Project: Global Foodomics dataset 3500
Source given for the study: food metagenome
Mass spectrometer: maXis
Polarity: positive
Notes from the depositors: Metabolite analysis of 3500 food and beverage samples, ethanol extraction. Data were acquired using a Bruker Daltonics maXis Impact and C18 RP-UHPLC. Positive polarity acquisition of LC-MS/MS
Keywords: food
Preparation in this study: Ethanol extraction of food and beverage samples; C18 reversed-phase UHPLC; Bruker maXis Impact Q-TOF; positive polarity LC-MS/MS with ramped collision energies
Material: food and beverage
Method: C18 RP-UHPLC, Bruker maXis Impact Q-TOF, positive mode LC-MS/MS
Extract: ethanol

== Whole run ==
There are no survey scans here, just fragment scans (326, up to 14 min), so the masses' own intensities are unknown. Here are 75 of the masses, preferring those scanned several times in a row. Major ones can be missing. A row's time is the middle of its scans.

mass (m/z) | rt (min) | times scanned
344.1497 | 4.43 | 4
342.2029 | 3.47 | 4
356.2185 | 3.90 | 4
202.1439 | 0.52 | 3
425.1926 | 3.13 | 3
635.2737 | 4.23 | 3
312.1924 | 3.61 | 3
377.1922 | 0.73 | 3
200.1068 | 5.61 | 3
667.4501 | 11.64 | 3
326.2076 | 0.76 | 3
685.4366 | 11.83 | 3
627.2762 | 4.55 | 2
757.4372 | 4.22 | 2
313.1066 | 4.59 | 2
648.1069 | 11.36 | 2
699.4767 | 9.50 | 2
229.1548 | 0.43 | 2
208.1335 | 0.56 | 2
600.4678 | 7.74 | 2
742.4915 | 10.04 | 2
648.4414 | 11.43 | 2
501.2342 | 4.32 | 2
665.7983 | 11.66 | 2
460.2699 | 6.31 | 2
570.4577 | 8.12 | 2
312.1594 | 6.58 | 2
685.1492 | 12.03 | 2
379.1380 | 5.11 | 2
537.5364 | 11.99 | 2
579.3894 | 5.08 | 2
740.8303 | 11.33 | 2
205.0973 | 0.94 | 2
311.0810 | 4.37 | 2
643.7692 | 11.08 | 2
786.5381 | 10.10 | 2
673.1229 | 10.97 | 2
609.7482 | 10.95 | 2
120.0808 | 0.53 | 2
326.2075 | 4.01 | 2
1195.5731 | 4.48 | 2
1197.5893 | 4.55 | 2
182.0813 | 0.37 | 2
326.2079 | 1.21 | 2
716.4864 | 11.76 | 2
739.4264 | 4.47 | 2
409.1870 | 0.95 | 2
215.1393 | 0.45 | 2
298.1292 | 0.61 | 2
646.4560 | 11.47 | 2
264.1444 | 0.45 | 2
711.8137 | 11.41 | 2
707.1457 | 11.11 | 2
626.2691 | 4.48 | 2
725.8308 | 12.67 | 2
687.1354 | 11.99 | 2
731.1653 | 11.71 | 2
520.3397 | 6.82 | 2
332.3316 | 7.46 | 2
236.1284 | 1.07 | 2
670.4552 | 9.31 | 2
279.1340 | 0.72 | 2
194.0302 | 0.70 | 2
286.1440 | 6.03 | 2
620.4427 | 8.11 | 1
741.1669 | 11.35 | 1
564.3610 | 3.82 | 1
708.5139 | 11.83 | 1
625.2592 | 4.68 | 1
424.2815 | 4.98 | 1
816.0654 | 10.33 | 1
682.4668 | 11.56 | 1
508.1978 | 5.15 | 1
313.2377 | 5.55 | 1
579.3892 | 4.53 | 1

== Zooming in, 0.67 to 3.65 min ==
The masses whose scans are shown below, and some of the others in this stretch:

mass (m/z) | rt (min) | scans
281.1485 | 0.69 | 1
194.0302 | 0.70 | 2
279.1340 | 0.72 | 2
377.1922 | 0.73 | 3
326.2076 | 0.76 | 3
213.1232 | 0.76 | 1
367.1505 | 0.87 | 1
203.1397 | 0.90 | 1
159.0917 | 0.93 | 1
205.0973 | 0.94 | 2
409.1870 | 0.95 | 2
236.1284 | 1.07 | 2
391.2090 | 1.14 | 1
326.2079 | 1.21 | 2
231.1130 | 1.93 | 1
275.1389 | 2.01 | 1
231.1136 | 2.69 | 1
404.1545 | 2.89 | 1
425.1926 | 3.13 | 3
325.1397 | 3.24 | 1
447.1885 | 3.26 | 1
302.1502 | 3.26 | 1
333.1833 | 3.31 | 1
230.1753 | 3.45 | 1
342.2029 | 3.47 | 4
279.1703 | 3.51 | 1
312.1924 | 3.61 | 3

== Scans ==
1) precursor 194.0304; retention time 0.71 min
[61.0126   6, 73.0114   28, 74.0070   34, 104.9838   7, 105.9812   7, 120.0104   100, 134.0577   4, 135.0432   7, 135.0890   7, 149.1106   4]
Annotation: Ion formula probably C6H12NO2S2+. The call may need more than this one scan.

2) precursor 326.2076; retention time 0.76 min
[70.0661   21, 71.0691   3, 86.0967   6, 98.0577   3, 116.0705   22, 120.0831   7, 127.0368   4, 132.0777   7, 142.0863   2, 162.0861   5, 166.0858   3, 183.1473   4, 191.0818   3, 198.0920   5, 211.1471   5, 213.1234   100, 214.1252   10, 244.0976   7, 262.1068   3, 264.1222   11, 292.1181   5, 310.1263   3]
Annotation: C16H28N3O4+; most likely C16H27N3O4 as [M+H]+. No structure assigned. Class: Polypeptides. A better scan would help confirm this.
Ranked candidates for C16H27N3O4 [M+H]+: Ile-Pro-Pro, CCC(C)C(N)C(=O)N1CCCC1C(=O)N1CCCC1C(=O)O: 0.22; Leu-Pro-Pro, CC(C)CC(N)C(=O)N1CCCC1C(=O)N1CCCC1C(=O)O: 0.17; other: 0.61

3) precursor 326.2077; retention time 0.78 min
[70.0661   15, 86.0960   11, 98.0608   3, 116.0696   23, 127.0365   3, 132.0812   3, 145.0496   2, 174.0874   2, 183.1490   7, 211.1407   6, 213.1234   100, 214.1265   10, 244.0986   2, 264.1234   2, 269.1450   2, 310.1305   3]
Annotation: Tentatively Ile-Pro-Pro, CCC(C)C(N)C(=O)N1CCCC1C(=O)N1CCCC1C(=O)O or a related isomer (C16H27N3O4, [M+H]+). Class: Polypeptides.
Ranked candidates for C16H27N3O4 [M+H]+: Ile-Pro-Pro, CCC(C)C(N)C(=O)N1CCCC1C(=O)N1CCCC1C(=O)O: 0.34; Leu-Pro-Pro, CC(C)CC(N)C(=O)N1CCCC1C(=O)N1CCCC1C(=O)O: 0.30; other: 0.36

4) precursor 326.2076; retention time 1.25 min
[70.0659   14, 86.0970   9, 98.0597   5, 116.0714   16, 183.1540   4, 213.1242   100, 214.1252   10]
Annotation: Tentatively Ile-Pro-Pro, CCC(C)C(N)C(=O)N1CCCC1C(=O)N1CCCC1C(=O)O or a related isomer (C16H27N3O4, [M+H]+). Class: Polypeptides.
Ranked candidates for C16H27N3O4 [M+H]+: Ile-Pro-Pro, CCC(C)C(N)C(=O)N1CCCC1C(=O)N1CCCC1C(=O)O: 0.34; Leu-Pro-Pro, CC(C)CC(N)C(=O)N1CCCC1C(=O)N1CCCC1C(=O)O: 0.30; other: 0.36

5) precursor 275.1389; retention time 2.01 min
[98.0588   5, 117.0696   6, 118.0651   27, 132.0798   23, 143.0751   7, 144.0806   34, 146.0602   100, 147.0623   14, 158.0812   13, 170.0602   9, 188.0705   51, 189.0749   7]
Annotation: Tentatively 3-(1H-indol-3-yl)-2-(2-methylpropanamido)propanoic acid, CC(C)C(=O)NC(Cc1c[nH]c2ccccc12)C(=O)O or a related isomer (C15H18N2O3, [M+H]+).

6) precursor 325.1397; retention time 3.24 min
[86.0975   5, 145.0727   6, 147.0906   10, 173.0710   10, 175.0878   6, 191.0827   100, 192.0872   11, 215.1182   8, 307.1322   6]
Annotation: Ion formula C15H21N2O6+; adduct and structure open. A better scan would help confirm this.

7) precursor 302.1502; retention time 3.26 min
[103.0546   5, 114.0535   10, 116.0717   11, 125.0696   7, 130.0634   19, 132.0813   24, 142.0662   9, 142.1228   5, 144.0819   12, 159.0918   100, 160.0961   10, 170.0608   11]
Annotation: Likely trp-pro, NC(Cc1c[nH]c2ccccc12)C(=O)N1CCCC1C(=O)O or a close isomer (C16H19N3O3, [M+H]+). Class: Carboxylic acids and derivatives.

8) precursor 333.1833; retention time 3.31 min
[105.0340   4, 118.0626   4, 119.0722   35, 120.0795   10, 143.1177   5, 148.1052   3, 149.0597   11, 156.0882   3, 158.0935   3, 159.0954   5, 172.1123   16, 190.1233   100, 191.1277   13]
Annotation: Fragments with one fitting formula: 172.1123 C12H14N+, 143.1177 C7H15N2O+.

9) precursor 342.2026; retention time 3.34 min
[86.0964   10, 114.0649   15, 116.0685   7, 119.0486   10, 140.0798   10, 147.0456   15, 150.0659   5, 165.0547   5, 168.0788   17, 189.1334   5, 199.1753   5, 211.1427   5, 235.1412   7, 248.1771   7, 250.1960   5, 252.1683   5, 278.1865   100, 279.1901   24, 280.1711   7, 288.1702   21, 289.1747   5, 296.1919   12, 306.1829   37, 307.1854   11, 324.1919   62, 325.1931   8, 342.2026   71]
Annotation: Neutral losses: H2O to 324.1919, 3 H2O to 288.1702, CH2O2 + H2O to 278.1865. Ion formula probably C16H28N3O5+.

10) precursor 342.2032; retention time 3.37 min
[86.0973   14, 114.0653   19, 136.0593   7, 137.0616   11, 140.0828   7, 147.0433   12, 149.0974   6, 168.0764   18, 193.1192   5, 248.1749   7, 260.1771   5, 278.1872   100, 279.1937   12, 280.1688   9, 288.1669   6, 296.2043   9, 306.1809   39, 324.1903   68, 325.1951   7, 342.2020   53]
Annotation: Neutral losses: CH2O2 + H2O to 278.1872. Ion formula probably C16H28N3O5+.

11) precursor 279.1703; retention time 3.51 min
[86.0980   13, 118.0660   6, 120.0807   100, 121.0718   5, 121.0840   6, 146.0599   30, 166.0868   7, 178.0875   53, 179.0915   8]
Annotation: Tentatively H-Phe-Leu-OH, CC(C)CC(NC(=O)C(N)Cc1ccccc1)C(=O)O or a related isomer (C15H22N2O3, [M+H]+). Class: Carboxylic acids and derivatives.

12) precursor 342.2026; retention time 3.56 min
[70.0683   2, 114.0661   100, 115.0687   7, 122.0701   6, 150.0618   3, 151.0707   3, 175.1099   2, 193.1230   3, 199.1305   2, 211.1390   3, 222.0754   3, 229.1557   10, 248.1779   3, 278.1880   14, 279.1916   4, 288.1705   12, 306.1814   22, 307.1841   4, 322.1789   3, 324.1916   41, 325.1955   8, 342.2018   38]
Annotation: Neutral losses: H2O to 324.1916, 2 H2O to 306.1814, 3 H2O to 288.1705. Ion formula probably C16H28N3O5+. The call may need more than this one scan.

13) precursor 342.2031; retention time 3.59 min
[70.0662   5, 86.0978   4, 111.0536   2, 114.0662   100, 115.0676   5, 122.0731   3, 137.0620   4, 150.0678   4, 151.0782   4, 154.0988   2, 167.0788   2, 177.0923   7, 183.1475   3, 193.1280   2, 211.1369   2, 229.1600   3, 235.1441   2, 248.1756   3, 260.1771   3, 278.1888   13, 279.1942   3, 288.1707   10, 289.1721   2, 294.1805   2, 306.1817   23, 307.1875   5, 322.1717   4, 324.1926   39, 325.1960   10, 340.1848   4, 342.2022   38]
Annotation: Neutral losses: H2O to 324.1926, 2 H2O to 306.1817. Ion formula probably C16H28N3O5+. Another ion of the same compound would help confirm this.

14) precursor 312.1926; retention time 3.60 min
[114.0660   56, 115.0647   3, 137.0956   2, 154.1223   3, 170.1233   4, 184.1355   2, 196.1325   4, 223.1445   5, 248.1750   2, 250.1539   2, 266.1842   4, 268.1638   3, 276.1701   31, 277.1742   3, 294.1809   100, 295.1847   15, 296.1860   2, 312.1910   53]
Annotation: Fragments with one fitting formula: 114.0660 C4H8N3O+. Formula candidates: C15H26N3O4+ 0.85. If right, neutral C15H25N3O4, [M+H]+.

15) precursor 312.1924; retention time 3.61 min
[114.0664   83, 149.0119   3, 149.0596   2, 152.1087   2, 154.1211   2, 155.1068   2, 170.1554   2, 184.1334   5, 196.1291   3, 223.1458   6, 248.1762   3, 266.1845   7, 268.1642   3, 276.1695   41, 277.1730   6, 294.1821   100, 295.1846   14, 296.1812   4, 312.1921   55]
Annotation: Neutral losses: H2O to 294.1821. Fragments with one fitting formula: 114.0664 C4H8N3O+.

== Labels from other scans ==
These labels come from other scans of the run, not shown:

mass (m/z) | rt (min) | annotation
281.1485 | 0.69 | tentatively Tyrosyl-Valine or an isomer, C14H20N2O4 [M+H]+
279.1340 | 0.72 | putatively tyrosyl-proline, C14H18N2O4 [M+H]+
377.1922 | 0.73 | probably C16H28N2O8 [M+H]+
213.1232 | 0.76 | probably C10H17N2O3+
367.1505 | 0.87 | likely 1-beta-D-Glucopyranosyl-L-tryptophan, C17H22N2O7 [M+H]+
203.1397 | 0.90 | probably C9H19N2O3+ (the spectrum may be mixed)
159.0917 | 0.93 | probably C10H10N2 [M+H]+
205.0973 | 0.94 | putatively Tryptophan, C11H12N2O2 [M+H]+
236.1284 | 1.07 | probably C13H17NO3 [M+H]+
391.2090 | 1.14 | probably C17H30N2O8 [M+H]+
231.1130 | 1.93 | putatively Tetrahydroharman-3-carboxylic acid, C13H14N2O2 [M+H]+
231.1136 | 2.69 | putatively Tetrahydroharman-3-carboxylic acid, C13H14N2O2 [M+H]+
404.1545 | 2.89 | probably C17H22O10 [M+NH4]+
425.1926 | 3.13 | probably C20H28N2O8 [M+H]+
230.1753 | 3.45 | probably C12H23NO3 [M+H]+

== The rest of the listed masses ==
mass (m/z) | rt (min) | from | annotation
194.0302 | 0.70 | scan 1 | tentatively C6H12NO2S2+
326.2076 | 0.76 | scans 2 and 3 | tentatively Ile-Pro-Pro or an isomer, C16H27N3O4 [M+H]+
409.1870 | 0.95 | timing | probably [2M+H]+ of the molecule that gives 205.0973 (putatively Tryptophan)
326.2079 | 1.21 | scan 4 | tentatively Ile-Pro-Pro or an isomer, C16H27N3O4 [M+H]+
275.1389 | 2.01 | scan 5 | tentatively 3-(1H-indol-3-yl)-2-(2-methylpropanamido)propanoic acid or an isomer, C15H18N2O3 [M+H]+
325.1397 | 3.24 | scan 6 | probably C15H21N2O6+
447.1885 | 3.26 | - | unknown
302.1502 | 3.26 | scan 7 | likely trp-pro or an isomer, C16H19N3O3 [M+H]+
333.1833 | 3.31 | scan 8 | unknown
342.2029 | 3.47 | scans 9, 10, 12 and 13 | tentatively C16H28N3O5+
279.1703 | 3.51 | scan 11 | tentatively H-Phe-Leu-OH or an isomer, C15H22N2O3 [M+H]+
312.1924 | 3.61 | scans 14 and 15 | unknown

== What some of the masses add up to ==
- At 0.94 min, 2 masses probably come from one molecule, putatively Tryptophan (C11H12N2O2): 205.0973 [M+H]+ and 409.1870 [2M+H]+.